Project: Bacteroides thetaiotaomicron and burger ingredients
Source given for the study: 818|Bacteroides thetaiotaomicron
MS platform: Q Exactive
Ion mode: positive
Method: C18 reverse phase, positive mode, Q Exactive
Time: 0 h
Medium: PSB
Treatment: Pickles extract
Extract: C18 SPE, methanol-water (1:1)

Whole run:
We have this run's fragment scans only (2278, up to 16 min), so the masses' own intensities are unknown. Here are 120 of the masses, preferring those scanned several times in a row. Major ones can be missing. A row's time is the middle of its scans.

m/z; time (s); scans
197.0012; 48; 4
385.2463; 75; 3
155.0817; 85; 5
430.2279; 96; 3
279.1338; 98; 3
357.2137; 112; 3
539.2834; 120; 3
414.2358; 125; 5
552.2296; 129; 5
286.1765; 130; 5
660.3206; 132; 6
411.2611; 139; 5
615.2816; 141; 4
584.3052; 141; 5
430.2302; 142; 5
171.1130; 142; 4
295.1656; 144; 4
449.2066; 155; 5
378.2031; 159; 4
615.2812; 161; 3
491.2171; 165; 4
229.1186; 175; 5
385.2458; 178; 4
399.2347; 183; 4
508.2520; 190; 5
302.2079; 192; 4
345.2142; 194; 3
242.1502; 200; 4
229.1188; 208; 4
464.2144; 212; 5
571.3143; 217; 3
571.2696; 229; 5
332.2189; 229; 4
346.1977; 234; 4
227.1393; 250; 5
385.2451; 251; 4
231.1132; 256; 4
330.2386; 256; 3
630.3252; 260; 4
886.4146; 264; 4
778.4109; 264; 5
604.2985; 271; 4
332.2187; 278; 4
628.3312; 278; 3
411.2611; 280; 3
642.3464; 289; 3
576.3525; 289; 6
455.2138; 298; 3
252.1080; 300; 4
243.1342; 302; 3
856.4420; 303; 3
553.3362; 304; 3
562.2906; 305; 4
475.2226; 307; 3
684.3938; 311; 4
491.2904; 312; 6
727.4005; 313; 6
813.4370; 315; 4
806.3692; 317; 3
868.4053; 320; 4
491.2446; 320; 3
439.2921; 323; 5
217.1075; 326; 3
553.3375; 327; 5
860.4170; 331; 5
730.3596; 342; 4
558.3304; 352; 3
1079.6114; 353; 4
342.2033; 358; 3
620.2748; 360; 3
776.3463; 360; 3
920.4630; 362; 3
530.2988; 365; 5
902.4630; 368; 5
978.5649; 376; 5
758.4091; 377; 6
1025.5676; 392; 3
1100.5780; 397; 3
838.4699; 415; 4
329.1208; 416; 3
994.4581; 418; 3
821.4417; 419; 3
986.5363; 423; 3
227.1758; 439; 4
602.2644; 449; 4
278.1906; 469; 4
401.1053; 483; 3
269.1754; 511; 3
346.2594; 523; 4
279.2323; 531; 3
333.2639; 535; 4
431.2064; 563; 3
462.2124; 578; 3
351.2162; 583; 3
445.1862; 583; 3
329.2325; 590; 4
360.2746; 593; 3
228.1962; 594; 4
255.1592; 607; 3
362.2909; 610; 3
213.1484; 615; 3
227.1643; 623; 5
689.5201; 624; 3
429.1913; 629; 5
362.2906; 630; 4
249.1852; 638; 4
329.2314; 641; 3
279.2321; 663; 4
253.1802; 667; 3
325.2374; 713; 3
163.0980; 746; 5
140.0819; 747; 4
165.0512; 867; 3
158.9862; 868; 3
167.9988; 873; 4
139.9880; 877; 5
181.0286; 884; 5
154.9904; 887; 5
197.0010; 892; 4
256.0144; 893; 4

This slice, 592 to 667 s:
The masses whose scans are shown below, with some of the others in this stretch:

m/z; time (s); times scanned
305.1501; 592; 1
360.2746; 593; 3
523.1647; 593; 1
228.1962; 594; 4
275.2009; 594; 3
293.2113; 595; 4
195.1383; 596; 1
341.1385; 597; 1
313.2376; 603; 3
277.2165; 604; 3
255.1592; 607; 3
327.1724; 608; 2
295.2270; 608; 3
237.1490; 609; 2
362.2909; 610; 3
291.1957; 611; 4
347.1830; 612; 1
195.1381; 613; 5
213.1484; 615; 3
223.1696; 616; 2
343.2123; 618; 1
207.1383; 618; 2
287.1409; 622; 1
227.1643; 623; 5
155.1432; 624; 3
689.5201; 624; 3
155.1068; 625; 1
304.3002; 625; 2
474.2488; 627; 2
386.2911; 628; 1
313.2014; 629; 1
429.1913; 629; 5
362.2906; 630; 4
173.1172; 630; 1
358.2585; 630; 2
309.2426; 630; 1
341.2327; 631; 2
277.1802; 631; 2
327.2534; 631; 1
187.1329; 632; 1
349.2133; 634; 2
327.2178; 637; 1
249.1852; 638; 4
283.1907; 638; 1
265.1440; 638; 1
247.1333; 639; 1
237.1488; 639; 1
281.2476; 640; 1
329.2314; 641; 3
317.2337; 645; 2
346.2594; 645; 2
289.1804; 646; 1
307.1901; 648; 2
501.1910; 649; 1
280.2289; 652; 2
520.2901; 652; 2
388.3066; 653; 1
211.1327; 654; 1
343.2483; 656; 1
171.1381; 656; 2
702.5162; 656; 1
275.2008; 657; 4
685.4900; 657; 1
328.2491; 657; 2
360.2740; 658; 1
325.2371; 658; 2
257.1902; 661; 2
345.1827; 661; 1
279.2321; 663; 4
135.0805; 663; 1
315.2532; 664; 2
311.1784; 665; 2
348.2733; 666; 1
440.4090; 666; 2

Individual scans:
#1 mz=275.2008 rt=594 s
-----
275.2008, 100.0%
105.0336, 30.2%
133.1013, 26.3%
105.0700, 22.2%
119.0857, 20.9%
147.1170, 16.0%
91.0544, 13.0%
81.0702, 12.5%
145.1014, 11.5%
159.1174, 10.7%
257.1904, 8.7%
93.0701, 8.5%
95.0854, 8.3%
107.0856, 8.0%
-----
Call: The ion is C18H27O2+. Possibly formed in the source.
Fragment ions:
- 275.2008 precursor
- 257.1904 C18H25O+ (H2O lost)
- 159.1174 C12H15+ (C6H12O2 lost)
- 147.1170 C11H15+ (C7H12O2 lost)
- 145.1014 C11H13+ (C7H14O2 lost)
- 133.1013 C10H13+ (C8H14O2 lost)
- 119.0857 C9H11+ (C9H16O2 lost)
- 107.0856 C8H11+ (C10H16O2 lost)
- 105.0700 C8H9+ (C10H18O2 lost)
- 105.0336 C7H5O+ (C11H22O lost)
- 95.0854 C7H11+ (C11H16O2 lost)
- 93.0701 C7H9+ (C11H18O2 lost)
- 91.0544 C7H7+ (C11H20O2 lost)
- 81.0702 C6H9+ (C12H18O2 lost)

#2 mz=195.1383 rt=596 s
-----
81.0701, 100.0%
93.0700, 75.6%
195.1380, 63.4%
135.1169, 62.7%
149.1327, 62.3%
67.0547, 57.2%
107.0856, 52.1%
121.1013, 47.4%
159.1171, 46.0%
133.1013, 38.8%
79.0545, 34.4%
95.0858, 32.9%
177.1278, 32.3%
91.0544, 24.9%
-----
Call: The ion is C12H19O2+.
Fragment ions:
- 195.1380 precursor
- 177.1278 C12H17O+ (H2O lost)
- 159.1171 C12H15+ (2 H2O lost)
- 149.1327 C11H17+ (CH2O2 lost)
- 135.1169 C10H15+ (C2H4O2 lost)
- 133.1013 C10H13+ (C2H6O2 lost)
- 121.1013 C9H13+ (C3H6O2 lost)
- 107.0856 C8H11+ (C4H8O2 lost)
- 95.0858 C7H11+ (C5H8O2 lost)
- 93.0700 C7H9+ (C5H10O2 lost)
- 91.0544 C7H7+ (C5H12O2 lost)
- 81.0701 C6H9+ (C6H10O2 lost)
- 79.0545 C6H7+ (C6H12O2 lost)
- 67.0547 C5H7+ (C7H12O2 lost)

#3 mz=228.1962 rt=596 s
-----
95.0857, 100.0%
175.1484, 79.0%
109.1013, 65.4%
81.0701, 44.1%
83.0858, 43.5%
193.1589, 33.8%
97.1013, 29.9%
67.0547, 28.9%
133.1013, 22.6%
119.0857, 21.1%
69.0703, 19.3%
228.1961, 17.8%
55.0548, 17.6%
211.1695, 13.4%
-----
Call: The ion is C13H26NO2+. Class: Fatty Acyls.
Fragment ions:
- 228.1961 precursor
- 211.1695 C13H23O2+ (NH3 lost)
- 193.1589 C13H21O+ (H2O + NH3 lost)
- 175.1484 C13H19+ (2 H2O + NH3 lost)
- 133.1013 C10H13+
- 119.0857 C9H11+
- 109.1013 C8H13+ (C5H13NO2 lost)
- 97.1013 C7H13+ (C6H13NO2 lost)
- 95.0857 C7H11+ (C6H15NO2 lost)
- 83.0858 C6H11+ (C7H15NO2 lost)
- 81.0701 C6H9+ (C7H17NO2 lost)
- 69.0703 C5H9+ (C8H17NO2 lost)
- 67.0547 C5H7+ (C8H19NO2 lost)
- 55.0548 C4H7+ (C9H19NO2 lost)

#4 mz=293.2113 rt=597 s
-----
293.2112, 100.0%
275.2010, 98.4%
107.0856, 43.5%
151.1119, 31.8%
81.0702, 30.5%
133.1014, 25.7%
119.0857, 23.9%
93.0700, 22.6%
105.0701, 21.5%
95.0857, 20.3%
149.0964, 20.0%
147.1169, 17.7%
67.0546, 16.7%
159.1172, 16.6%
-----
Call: The ion is C18H29O3+. Possibly formed in the source.
Fragment ions:
- 293.2112 precursor
- 275.2010 C18H27O2+ (H2O lost)
- 159.1172 C12H15+ (C6H14O3 lost)
- 151.1119 C10H15O+ (C8H14O2 lost)
- 149.0964 C10H13O+ (C8H16O2 lost)
- 147.1169 C11H15+ (C7H14O3 lost)
- 133.1014 C10H13+ (C8H16O3 lost)
- 119.0857 C9H11+ (C9H18O3 lost)
- 107.0856 C8H11+ (C10H18O3 lost)
- 105.0701 C8H9+ (C10H20O3 lost)
- 95.0857 C7H11+ (C11H18O3 lost)
- 93.0700 C7H9+
- 81.0702 C6H9+
- 67.0546 C5H7+

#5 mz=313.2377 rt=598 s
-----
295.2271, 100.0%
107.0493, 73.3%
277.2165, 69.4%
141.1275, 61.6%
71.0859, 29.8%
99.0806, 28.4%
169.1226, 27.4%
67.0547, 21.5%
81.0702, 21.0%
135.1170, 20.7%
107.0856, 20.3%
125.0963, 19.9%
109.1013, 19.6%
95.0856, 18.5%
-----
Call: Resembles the [M+H]+ spectrum of FA 18:2;O (m/z 297.2424); the precursor differs by +O. That gives C18H32O4 ([M+H]+). The scaffold is a hypothesis.
Fragment ions:
- 295.2271 C18H31O3+ (H2O lost)
- 277.2165 C18H29O2+ (2 H2O lost)
- 169.1226 C10H17O2+ (C8H16O2 lost)
- 135.1170 C10H15+ (C8H18O4 lost)
- 125.0963 C8H13O+ (C10H20O3 lost)
- 109.1013 C8H13+
- 107.0856 C8H11+
- 107.0493 C7H7O+
- 99.0806 C6H11O+
- 95.0856 C7H11+
- 81.0702 C6H9+
- 71.0859 C5H11+
- 67.0547 C5H7+

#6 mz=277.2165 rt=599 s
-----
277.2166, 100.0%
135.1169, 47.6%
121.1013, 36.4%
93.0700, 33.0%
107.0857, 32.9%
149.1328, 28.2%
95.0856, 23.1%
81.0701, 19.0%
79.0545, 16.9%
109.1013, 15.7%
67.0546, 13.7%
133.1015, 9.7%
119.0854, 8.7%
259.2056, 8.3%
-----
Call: The ion is C18H29O2+.
Fragment ions:
- 277.2166 precursor
- 259.2056 C18H27O+ (H2O lost)
- 149.1328 C11H17+ (C7H12O2 lost)
- 135.1169 C10H15+ (C8H14O2 lost)
- 133.1015 C10H13+ (C8H16O2 lost)
- 121.1013 C9H13+ (C9H16O2 lost)
- 119.0854 C9H11+ (C9H18O2 lost)
- 109.1013 C8H13+ (C10H16O2 lost)
- 107.0857 C8H11+ (C10H18O2 lost)
- 95.0856 C7H11+ (C11H18O2 lost)
- 93.0700 C7H9+ (C11H20O2 lost)
- 81.0701 C6H9+ (C12H20O2 lost)
- 79.0545 C6H7+ (C12H22O2 lost)
- 67.0546 C5H7+

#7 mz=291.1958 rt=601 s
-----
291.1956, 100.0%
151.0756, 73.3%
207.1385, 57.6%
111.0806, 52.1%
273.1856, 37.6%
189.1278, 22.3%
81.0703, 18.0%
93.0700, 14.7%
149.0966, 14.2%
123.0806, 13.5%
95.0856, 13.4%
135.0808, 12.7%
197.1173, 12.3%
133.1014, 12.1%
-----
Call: The ion is C18H27O3+.
Fragment ions:
- 291.1956 precursor
- 273.1856 C18H25O2+ (H2O lost)
- 207.1385 C13H19O2+ (C5H8O lost)
- 197.1173 C11H17O3+ (C7H10 lost)
- 189.1278 C13H17O+ (C5H10O2 lost)
- 151.0756 C9H11O2+ (C9H16O lost)
- 149.0966 C10H13O+ (C8H14O2 lost)
- 135.0808 C9H11O+ (C9H16O2 lost)
- 133.1014 C10H13+ (C8H14O3 lost)
- 123.0806 C8H11O+ (C10H16O2 lost)
- 111.0806 C7H11O+ (C11H16O2 lost)
- 95.0856 C7H11+ (C11H16O3 lost)
- 93.0700 C7H9+ (C11H18O3 lost)
- 81.0703 C6H9+

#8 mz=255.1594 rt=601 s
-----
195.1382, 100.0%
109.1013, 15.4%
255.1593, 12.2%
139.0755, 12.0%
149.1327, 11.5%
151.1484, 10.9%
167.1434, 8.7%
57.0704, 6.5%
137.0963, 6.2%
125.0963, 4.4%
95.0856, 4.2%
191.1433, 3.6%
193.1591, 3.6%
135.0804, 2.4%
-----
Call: The ion is C14H23O4+.
Fragment ions:
- 255.1593 precursor
- 195.1382 C12H19O2+ (C2H4O2 lost)
- 167.1434 C11H19O+ (C3H4O3 lost)
- 151.1484 C11H19+ (C3H4O4 lost)
- 149.1327 C11H17+ (C3H6O4 lost)
- 139.0755 C8H11O2+ (C6H12O2 lost)
- 137.0963 C9H13O+ (C5H10O3 lost)
- 125.0963 C8H13O+ (C6H10O3 lost)
- 109.1013 C8H13+ (C6H10O4 lost)
- 95.0856 C7H11+ (C7H12O4 lost)
- 57.0704 C4H9+ (C10H14O4 lost)

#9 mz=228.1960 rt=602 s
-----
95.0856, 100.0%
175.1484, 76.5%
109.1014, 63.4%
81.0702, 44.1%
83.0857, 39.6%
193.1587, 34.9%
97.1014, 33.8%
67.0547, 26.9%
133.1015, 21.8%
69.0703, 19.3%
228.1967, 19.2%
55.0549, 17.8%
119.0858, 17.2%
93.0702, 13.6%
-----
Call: The ion is C13H26NO2+.
Fragment ions:
- 228.1967 precursor
- 193.1587 C13H21O+ (H2O + NH3 lost)
- 175.1484 C13H19+ (2 H2O + NH3 lost)
- 133.1015 C10H13+
- 119.0858 C9H11+
- 109.1014 C8H13+ (C5H13NO2 lost)
- 97.1014 C7H13+ (C6H13NO2 lost)
- 95.0856 C7H11+ (C6H15NO2 lost)
- 93.0702 C7H9+
- 83.0857 C6H11+ (C7H15NO2 lost)
- 81.0702 C6H9+ (C7H17NO2 lost)
- 69.0703 C5H9+ (C8H17NO2 lost)
- 67.0547 C5H7+ (C8H19NO2 lost)
- 55.0549 C4H7+ (C9H19NO2 lost)

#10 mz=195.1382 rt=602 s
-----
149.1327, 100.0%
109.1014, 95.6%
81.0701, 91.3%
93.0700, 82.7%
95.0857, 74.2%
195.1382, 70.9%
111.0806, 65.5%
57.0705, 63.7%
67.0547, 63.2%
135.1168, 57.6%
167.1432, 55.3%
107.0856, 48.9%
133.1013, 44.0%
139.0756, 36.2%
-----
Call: The ion is C12H19O2+.
Fragment ions:
- 195.1382 precursor
- 167.1432 C11H19O+ (CO lost)
- 149.1327 C11H17+ (CH2O2 lost)
- 139.0756 C8H11O2+ (C4H8 lost)
- 135.1168 C10H15+ (C2H4O2 lost)
- 133.1013 C10H13+ (C2H6O2 lost)
- 111.0806 C7H11O+ (C5H8O lost)
- 109.1014 C8H13+ (C4H6O2 lost)
- 107.0856 C8H11+ (C4H8O2 lost)
- 95.0857 C7H11+ (C5H8O2 lost)
- 93.0700 C7H9+ (C5H10O2 lost)
- 81.0701 C6H9+ (C6H10O2 lost)
- 67.0547 C5H7+ (C7H12O2 lost)
- 57.0705 C4H9+ (C8H10O2 lost)

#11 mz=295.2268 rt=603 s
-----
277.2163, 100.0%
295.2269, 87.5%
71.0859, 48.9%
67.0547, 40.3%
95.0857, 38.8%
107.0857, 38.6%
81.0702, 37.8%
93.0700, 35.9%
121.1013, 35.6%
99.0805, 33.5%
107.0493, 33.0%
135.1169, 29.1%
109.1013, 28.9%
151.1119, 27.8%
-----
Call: The ion is C18H31O3+.
Fragment ions:
- 295.2269 precursor
- 277.2163 C18H29O2+ (H2O lost)
- 151.1119 C10H15O+ (C8H16O2 lost)
- 135.1169 C10H15+ (C8H16O3 lost)
- 121.1013 C9H13+ (C9H18O3 lost)
- 109.1013 C8H13+ (C10H18O3 lost)
- 107.0857 C8H11+ (C10H20O3 lost)
- 107.0493 C7H7O+ (C11H24O2 lost)
- 99.0805 C6H11O+ (C12H20O2 lost)
- 95.0857 C7H11+
- 93.0700 C7H9+
- 81.0702 C6H9+
- 71.0859 C5H11+
- 67.0547 C5H7+

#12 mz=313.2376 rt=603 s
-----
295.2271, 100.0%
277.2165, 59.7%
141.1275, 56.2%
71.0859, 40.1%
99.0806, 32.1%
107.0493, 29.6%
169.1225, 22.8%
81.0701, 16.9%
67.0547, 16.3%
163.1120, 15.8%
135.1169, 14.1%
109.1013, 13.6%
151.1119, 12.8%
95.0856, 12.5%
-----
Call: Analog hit: FA 18:2;O | [M+H]+ | delta +15.9949 | +O. That gives C18H32O4 ([M+H]+). Likely change: an extra oxygen (hydroxylated or oxidized form). The formula is firmer than the structure.
Fragment ions:
- 295.2271 C18H31O3+ (H2O lost)
- 277.2165 C18H29O2+ (2 H2O lost)
- 169.1225 C10H17O2+ (C8H16O2 lost)
- 163.1120 C11H15O+
- 151.1119 C10H15O+ (C8H18O3 lost)
- 135.1169 C10H15+ (C8H18O4 lost)
- 109.1013 C8H13+
- 107.0493 C7H7O+
- 99.0806 C6H11O+
- 95.0856 C7H11+
- 81.0701 C6H9+
- 71.0859 C5H11+
- 67.0547 C5H7+

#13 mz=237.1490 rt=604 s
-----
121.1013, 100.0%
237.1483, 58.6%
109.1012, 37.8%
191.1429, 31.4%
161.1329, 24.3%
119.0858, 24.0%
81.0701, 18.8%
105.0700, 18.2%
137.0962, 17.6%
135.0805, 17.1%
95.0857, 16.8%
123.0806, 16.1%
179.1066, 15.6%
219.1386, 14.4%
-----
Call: The ion is C14H21O3+.
Ranked candidates for C14H20O3 [M+H]+:
- 0.06 CC1=C(C=CC(C)OC=O)C(C)(C)CCC1=O
- 0.04 CC(=O)C=C(C)C12OOC(C=C1C)CC2(C)C
- 0.90 other
Fragment ions:
- 237.1483 precursor
- 219.1386 C14H19O2+ (H2O lost)
- 191.1429 C13H19O+ (CH2O2 lost)
- 179.1066 C11H15O2+ (C3H6O lost)
- 161.1329 C12H17+ (C2H4O3 lost)
- 137.0962 C9H13O+ (C5H8O2 lost)
- 135.0805 C9H11O+ (C5H10O2 lost)
- 123.0806 C8H11O+ (C6H10O2 lost)
- 121.1013 C9H13+ (C5H8O3 lost)
- 119.0858 C9H11+ (C5H10O3 lost)
- 109.1012 C8H13+ (C6H8O3 lost)
- 105.0700 C8H9+ (C6H12O3 lost)
- 95.0857 C7H11+ (C7H10O3 lost)
- 81.0701 C6H9+ (C8H12O3 lost)

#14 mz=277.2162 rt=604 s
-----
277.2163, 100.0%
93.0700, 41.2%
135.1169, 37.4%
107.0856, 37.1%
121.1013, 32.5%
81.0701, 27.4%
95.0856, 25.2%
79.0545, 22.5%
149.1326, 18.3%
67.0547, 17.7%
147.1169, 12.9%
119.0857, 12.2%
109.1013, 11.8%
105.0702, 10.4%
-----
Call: The ion is C18H29O2+.
Fragment ions:
- 277.2163 precursor
- 149.1326 C11H17+ (C7H12O2 lost)
- 147.1169 C11H15+ (C7H14O2 lost)
- 135.1169 C10H15+ (C8H14O2 lost)
- 121.1013 C9H13+ (C9H16O2 lost)
- 119.0857 C9H11+ (C9H18O2 lost)
- 109.1013 C8H13+ (C10H16O2 lost)
- 107.0856 C8H11+ (C10H18O2 lost)
- 105.0702 C8H9+ (C10H20O2 lost)
- 95.0856 C7H11+ (C11H18O2 lost)
- 93.0700 C7H9+ (C11H20O2 lost)
- 81.0701 C6H9+ (C12H20O2 lost)
- 79.0545 C6H7+ (C12H22O2 lost)
- 67.0547 C5H7+

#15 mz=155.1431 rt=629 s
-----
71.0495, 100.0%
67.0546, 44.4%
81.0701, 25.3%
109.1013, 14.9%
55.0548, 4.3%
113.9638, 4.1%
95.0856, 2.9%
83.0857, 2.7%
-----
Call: The ion is C10H19O+.
Fragment ions:
- 109.1013 C8H13+ (C2H6O lost)
- 81.0701 C6H9+ (C4H10O lost)
- 71.0495 C4H7O+ (C6H12 lost)
- 67.0546 C5H7+ (C5H12O lost)
- 55.0548 C4H7+ (C6H12O lost)

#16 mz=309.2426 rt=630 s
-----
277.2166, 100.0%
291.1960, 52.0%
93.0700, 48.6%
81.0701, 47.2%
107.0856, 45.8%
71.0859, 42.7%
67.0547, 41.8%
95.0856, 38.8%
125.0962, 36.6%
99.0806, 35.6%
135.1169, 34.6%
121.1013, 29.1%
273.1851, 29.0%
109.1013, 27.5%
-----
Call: The ion is C19H33O3+.
Fragment ions:
- 277.2166 C18H29O2+ (CH4O lost)
- 135.1169 C10H15+ (C9H18O3 lost)
- 125.0962 C8H13O+ (C11H20O2 lost)
- 121.1013 C9H13+ (C10H20O3 lost)
- 109.1013 C8H13+
- 107.0856 C8H11+
- 99.0806 C6H11O+
- 95.0856 C7H11+
- 93.0700 C7H9+
- 81.0701 C6H9+
- 71.0859 C5H11+
- 67.0547 C5H7+

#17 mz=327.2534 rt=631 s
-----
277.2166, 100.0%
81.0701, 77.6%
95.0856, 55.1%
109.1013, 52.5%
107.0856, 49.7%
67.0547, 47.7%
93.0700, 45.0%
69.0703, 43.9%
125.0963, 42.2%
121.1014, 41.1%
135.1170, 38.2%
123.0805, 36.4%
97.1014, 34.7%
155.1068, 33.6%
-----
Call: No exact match. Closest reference: FA 18:1;O methyl ester ([M+H-H2O]+ 295.2632), shifted by +31.9898 (+O2). That gives C19H35O4+. The scaffold is a hypothesis.
Fragment ions:
- 277.2166 C18H29O2+
- 155.1068 C9H15O2+ (C10H20O2 lost)
- 135.1170 C10H15+ (C9H20O4 lost)
- 125.0963 C8H13O+
- 121.1014 C9H13+
- 109.1013 C8H13+
- 107.0856 C8H11+
- 97.1014 C7H13+
- 95.0856 C7H11+
- 93.0700 C7H9+
- 81.0701 C6H9+
- 69.0703 C5H9+
- 67.0547 C5H7+

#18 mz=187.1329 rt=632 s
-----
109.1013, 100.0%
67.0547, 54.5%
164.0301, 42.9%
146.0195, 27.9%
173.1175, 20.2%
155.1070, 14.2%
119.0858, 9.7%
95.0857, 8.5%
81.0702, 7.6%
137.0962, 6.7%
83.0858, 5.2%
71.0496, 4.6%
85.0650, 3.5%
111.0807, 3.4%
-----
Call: Likely formula C10H18O3 ([M+H]+, ion C10H19O3+).
Ranked candidates for C10H18O3 [M+H]+:
- 0.33 Methyl 9-oxononanoate, COC(=O)CCCCCCCC=O
- 0.67 other
Fragment ions:
- 173.1175 C9H17O3+ (CH2 lost)
- 155.1070 C9H15O2+ (CH4O lost)
- 137.0962 C9H13O+
- 119.0858 C9H11+
- 109.1013 C8H13+ (C2H6O3 lost)
- 95.0857 C7H11+ (C3H8O3 lost)
- 83.0858 C6H11+ (C4H8O3 lost)
- 81.0702 C6H9+ (C4H10O3 lost)
- 71.0496 C4H7O+ (C6H12O2 lost)
- 67.0547 C5H7+ (C5H12O3 lost)

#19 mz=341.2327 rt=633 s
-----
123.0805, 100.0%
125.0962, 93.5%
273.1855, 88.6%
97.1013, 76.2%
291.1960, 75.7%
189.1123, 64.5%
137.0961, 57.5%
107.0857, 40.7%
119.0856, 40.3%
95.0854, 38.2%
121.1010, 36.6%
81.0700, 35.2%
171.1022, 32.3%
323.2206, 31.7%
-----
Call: The ion is C19H33O5+.
Fragment ions:
- 291.1960 C18H27O3+
- 273.1855 C18H25O2+
- 189.1123 C9H17O4+ (C10H16O lost)
- 171.1022 C9H15O3+ (C10H18O2 lost)
- 137.0961 C9H13O+
- 125.0962 C8H13O+
- 123.0805 C8H11O+
- 121.1010 C9H13+
- 119.0856 C9H11+
- 107.0857 C8H11+
- 97.1013 C7H13+
- 95.0854 C7H11+
- 81.0700 C6H9+

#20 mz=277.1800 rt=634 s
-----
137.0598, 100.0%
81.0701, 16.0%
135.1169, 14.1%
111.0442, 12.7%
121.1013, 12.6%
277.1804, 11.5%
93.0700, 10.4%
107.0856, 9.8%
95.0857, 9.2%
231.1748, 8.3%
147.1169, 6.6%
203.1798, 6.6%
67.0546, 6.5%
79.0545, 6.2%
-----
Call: The ion is C17H25O3+.
Fragment ions:
- 277.1804 precursor
- 231.1748 C16H23O+ (CH2O2 lost)
- 203.1798 C15H23+ (C2H2O3 lost)
- 147.1169 C11H15+ (C6H10O3 lost)
- 137.0598 C8H9O2+ (C9H16O lost)
- 135.1169 C10H15+ (C7H10O3 lost)
- 121.1013 C9H13+ (C8H12O3 lost)
- 111.0442 C6H7O2+ (C11H18O lost)
- 107.0856 C8H11+ (C9H14O3 lost)
- 95.0857 C7H11+ (C10H14O3 lost)
- 93.0700 C7H9+ (C10H16O3 lost)
- 81.0701 C6H9+ (C11H16O3 lost)
- 79.0545 C6H7+ (C11H18O3 lost)
- 67.0546 C5H7+

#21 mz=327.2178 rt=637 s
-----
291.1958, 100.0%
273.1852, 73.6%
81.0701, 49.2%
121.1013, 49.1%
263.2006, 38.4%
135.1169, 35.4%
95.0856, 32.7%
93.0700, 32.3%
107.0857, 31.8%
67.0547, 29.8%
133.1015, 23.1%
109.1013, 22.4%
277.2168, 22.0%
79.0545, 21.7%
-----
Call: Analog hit: FA 18:2;O3 | [M+H-H2O]+ | delta +15.9949 | +O. That gives C18H31O5+. Probably an extra oxygen (hydroxylated or oxidized form); the site is not known. The scaffold is a hypothesis.
Fragment ions:
- 291.1958 C18H27O3+ (2 H2O lost)
- 273.1852 C18H25O2+ (3 H2O lost)
- 135.1169 C10H15+ (C8H16O5 lost)
- 133.1015 C10H13+ (C8H18O5 lost)
- 121.1013 C9H13+
- 109.1013 C8H13+
- 107.0857 C8H11+
- 95.0856 C7H11+
- 93.0700 C7H9+
- 81.0701 C6H9+
- 79.0545 C6H7+
- 67.0547 C5H7+

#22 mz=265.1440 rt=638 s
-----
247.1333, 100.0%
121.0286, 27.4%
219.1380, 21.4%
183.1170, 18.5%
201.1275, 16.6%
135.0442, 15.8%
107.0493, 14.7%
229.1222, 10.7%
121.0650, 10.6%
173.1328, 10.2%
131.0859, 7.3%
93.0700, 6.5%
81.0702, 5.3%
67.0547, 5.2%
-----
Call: Likely formula C15H20O4 ([M+H]+, ion C15H21O4+).
Ranked candidates:
- 0.06 C=C1C(=O)OC2C1CCC(C)C(CCC(=O)O)C2(C)O as [M+H-H2O]+
- 0.05 O=C(O)CCCCCCCC(=O)C=Cc1ccco1 as [M+H]+ (in silico)
- 0.04 9-(2-hydroxyphenyl)-9-oxononanoic acid, O=C(O)CCCCCCCC(=O)c1ccccc1O as [M+H]+
- 0.85 other
Fragment ions:
- 247.1333 C15H19O3+ (H2O lost)
- 229.1222 C15H17O2+ (2 H2O lost)
- 219.1380 C14H19O2+ (CH2O2 lost)
- 201.1275 C14H17O+ (CH2O2 + H2O lost)
- 183.1170 C14H15+
- 173.1328 C13H17+ (C2H4O4 lost)
- 135.0442 C8H7O2+ (C7H14O2 lost)
- 131.0859 C10H11+ (C5H10O4 lost)
- 121.0650 C8H9O+ (C7H12O3 lost)
- 121.0286 C7H5O2+ (C8H16O2 lost)
- 107.0493 C7H7O+ (C8H14O3 lost)
- 93.0700 C7H9+ (C8H12O4 lost)
- 81.0702 C6H9+ (C9H12O4 lost)
- 67.0547 C5H7+ (C10H14O4 lost)

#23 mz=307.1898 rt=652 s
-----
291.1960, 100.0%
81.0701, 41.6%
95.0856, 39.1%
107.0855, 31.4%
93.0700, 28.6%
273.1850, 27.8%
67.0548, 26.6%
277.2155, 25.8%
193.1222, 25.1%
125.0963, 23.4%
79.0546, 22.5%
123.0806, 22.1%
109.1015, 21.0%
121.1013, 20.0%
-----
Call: The ion is C18H27O4+.
Fragment ions:
- 193.1222 C12H17O2+ (C6H10O2 lost)
- 125.0963 C8H13O+ (C10H14O3 lost)
- 123.0806 C8H11O+ (C10H16O3 lost)
- 121.1013 C9H13+ (C9H14O4 lost)
- 109.1015 C8H13+ (C10H14O4 lost)
- 107.0855 C8H11+
- 95.0856 C7H11+
- 93.0700 C7H9+
- 81.0701 C6H9+
- 79.0546 C6H7+
- 67.0548 C5H7+

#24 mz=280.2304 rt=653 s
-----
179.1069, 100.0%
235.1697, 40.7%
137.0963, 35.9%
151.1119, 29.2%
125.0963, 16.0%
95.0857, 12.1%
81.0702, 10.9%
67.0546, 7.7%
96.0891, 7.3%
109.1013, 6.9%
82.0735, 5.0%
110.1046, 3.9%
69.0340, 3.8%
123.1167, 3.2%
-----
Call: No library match. Formula: undetermined. Small ions: 67.0546 C5H7+.

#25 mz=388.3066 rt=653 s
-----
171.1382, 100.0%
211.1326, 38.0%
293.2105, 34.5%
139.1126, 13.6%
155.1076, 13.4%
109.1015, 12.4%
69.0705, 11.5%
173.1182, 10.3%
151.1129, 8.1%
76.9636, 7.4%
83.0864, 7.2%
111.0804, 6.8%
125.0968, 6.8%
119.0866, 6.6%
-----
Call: Likely formula C21H38O5 ([M+NH4]+, ion C21H42NO5+).
Fragment ions:
- 293.2105 C18H29O3+
- 211.1326 C12H19O3+
- 173.1182 C9H17O3+
- 171.1382 C10H19O2+
- 155.1076 C9H15O2+
- 151.1129 C10H15O+
- 139.1126 C9H15O+
- 125.0968 C8H13O+
- 119.0866 C9H11+
- 111.0804 C7H11O+
- 109.1015 C8H13+
- 83.0864 C6H11+
- 69.0705 C5H9+

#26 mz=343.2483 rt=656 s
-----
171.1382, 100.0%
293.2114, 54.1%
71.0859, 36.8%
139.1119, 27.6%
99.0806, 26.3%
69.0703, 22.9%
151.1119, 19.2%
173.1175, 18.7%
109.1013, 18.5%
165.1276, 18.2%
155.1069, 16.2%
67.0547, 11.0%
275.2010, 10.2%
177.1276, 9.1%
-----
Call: Tentatively the lipid FA 18:2;O3 methyl ester (C19H34O5, [M+H]+).
Fragment ions:
- 293.2114 C18H29O3+
- 275.2010 C18H27O2+
- 177.1276 C12H17O+
- 173.1175 C9H17O3+ (C10H18O2 lost)
- 171.1382 C10H19O2+ (C9H16O3 lost)
- 165.1276 C11H17O+ (C8H18O4 lost)
- 155.1069 C9H15O2+ (C10H20O3 lost)
- 151.1119 C10H15O+ (C9H20O4 lost)
- 139.1119 C9H15O+
- 109.1013 C8H13+
- 99.0806 C6H11O+
- 71.0859 C5H11+
- 69.0703 C5H9+
- 67.0547 C5H7+

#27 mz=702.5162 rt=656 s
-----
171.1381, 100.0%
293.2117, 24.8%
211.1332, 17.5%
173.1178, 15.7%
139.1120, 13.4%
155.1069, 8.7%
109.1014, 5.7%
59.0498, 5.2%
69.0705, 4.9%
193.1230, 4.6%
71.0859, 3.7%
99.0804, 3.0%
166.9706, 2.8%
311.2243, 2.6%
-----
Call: Elutes with scan 26, and the two masses fit one molecule, C19H34O5, as [M+H]+ there and [2M+NH4]+ here. Tentatively the lipid FA 18:2;O3 methyl ester (C19H34O5, [2M+NH4]+). This ion alone may not settle the call.
Fragment ions:
- 293.2117 C18H29O3+
- 211.1332 C12H19O3+
- 193.1230 C12H17O2+
- 173.1178 C9H17O3+
- 171.1381 C10H19O2+
- 155.1069 C9H15O2+
- 139.1120 C9H15O+
- 109.1014 C8H13+
- 69.0705 C5H9+
- 59.0498 C3H7O+

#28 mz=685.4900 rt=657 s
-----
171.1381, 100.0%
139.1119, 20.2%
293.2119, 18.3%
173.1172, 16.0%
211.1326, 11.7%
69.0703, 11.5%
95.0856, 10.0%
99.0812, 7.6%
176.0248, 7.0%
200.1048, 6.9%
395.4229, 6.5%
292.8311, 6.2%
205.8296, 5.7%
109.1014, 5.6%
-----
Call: Elutes with scan 26, and the two masses fit one molecule, C19H34O5, as [M+H]+ there and [2M+H]+ here. That would make the ion C38H69O10+.
Fragment ions:
- 293.2119 C18H29O3+
- 211.1326 C12H19O3+
- 173.1172 C9H17O3+
- 171.1381 C10H19O2+
- 139.1119 C9H15O+
- 109.1014 C8H13+
- 99.0812 C6H11O+
- 95.0856 C7H11+
- 69.0703 C5H9+

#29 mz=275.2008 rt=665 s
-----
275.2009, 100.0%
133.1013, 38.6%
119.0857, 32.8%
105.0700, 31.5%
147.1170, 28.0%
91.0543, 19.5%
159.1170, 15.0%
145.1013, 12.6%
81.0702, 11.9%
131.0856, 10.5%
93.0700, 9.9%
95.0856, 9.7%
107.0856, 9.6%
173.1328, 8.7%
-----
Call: The ion is C18H27O2+. Possibly formed in the source.
Fragment ions:
- 275.2009 precursor
- 173.1328 C13H17+ (C5H10O2 lost)
- 159.1170 C12H15+ (C6H12O2 lost)
- 147.1170 C11H15+ (C7H12O2 lost)
- 145.1013 C11H13+ (C7H14O2 lost)
- 133.1013 C10H13+ (C8H14O2 lost)
- 131.0856 C10H11+ (C8H16O2 lost)
- 119.0857 C9H11+ (C9H16O2 lost)
- 107.0856 C8H11+ (C10H16O2 lost)
- 105.0700 C8H9+ (C10H18O2 lost)
- 95.0856 C7H11+ (C11H16O2 lost)
- 93.0700 C7H9+ (C11H18O2 lost)
- 91.0543 C7H7+ (C11H20O2 lost)
- 81.0702 C6H9+ (C12H18O2 lost)

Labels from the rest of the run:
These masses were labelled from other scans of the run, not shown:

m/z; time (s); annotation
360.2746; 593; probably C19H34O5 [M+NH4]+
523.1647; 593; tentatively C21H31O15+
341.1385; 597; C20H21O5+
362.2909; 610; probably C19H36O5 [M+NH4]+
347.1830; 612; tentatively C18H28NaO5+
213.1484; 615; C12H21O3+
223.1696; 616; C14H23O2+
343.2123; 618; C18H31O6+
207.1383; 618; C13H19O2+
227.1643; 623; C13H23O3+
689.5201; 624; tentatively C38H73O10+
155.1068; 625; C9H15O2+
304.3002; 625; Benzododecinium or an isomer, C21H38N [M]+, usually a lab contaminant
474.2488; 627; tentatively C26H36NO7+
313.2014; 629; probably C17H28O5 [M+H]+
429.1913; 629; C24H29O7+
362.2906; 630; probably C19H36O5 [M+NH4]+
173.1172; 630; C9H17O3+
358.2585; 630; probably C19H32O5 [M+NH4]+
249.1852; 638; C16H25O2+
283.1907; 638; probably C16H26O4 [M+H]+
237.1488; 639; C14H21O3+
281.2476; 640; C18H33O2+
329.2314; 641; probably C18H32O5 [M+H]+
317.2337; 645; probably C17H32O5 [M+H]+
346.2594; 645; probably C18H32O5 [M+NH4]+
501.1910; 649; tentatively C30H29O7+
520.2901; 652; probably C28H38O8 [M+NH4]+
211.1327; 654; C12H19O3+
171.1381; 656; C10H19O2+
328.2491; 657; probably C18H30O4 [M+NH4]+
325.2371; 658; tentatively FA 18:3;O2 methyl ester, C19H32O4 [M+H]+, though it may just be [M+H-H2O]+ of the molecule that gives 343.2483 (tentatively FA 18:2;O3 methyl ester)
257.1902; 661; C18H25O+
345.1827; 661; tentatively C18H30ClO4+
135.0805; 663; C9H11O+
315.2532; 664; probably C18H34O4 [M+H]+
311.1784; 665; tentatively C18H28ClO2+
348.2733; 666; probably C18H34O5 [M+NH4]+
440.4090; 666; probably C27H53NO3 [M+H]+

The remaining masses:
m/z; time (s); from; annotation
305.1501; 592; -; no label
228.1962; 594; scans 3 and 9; C13H26NO2+
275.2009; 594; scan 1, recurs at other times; C18H27O2+ (perhaps background, or a peak's tail)
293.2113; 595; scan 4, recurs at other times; C18H29O3+ (perhaps background, or a peak's tail)
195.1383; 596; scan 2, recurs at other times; C12H19O2+ (perhaps background, or a peak's tail)
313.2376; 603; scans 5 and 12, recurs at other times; probably C18H32O4 [M+H]+ (perhaps background, or a peak's tail)
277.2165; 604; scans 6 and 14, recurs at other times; C18H29O2+ (perhaps background, or a peak's tail)
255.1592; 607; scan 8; C14H23O4+
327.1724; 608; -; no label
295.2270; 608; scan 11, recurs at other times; C18H31O3+ (perhaps background, or a peak's tail)
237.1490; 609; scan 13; C14H21O3+
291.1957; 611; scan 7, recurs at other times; C18H27O3+ (perhaps background, or a peak's tail)
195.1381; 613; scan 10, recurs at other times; C12H19O2+ (perhaps background, or a peak's tail)
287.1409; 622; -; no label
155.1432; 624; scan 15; C10H19O+
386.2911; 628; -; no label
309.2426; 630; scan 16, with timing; probably [M+H-2H2O]+ of the molecule that gives 362.2906 (C19H36O5)
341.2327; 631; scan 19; C19H33O5+
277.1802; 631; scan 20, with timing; probably [M+H-2H2O]+ of the molecule that gives 313.2014 (C17H28O5)
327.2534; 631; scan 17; C19H35O4+
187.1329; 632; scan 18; probably C10H18O3 [M+H]+
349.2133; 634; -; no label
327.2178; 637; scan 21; C18H31O5+
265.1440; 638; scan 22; probably C15H20O4 [M+H]+
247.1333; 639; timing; probably [M+H-H2O]+ of the molecule that gives 265.1440 (C15H20O4)
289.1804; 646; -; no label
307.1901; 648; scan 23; C18H27O4+
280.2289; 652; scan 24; no label
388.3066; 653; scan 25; probably C21H38O5 [M+NH4]+
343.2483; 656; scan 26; tentatively FA 18:2;O3 methyl ester, C19H34O5 [M+H]+
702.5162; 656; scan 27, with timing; probably [2M+NH4]+ of the molecule that gives 343.2483 (tentatively FA 18:2;O3 methyl ester)
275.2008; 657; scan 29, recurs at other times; C18H27O2+ (perhaps background, or a peak's tail)
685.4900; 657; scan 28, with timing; probably [2M+H]+ of the molecule that gives 343.2483 (tentatively FA 18:2;O3 methyl ester)
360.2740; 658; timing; probably [M+NH4]+ of the molecule that gives 343.2483 (tentatively FA 18:2;O3 methyl ester)
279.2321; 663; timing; probably [M+H-2H2O]+ of the molecule that gives 315.2532 (C18H34O4)

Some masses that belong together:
- At 629 s, 2 masses probably come from one molecule, C17H28O5: 313.2014 [M+H]+ and 277.1802 [M+H-2H2O]+.
- At 630 s, 2 masses probably come from one molecule, C19H36O5: 362.2906 [M+NH4]+ and 309.2426 [M+H-2H2O]+.
- At 638 s, 2 masses probably come from one molecule, C15H20O4: 265.1440 [M+H]+ and 247.1333 [M+H-H2O]+.
- At 656 s, 4 masses probably come from one molecule, tentatively FA 18:2;O3 methyl ester (C19H34O5): 343.2483 [M+H]+, 360.2740 [M+NH4]+, 685.4900 [2M+H]+ and 702.5162 [2M+NH4]+.
- At 664 s, 2 masses probably come from one molecule, C18H34O4: 315.2532 [M+H]+ and 279.2321 [M+H-2H2O]+.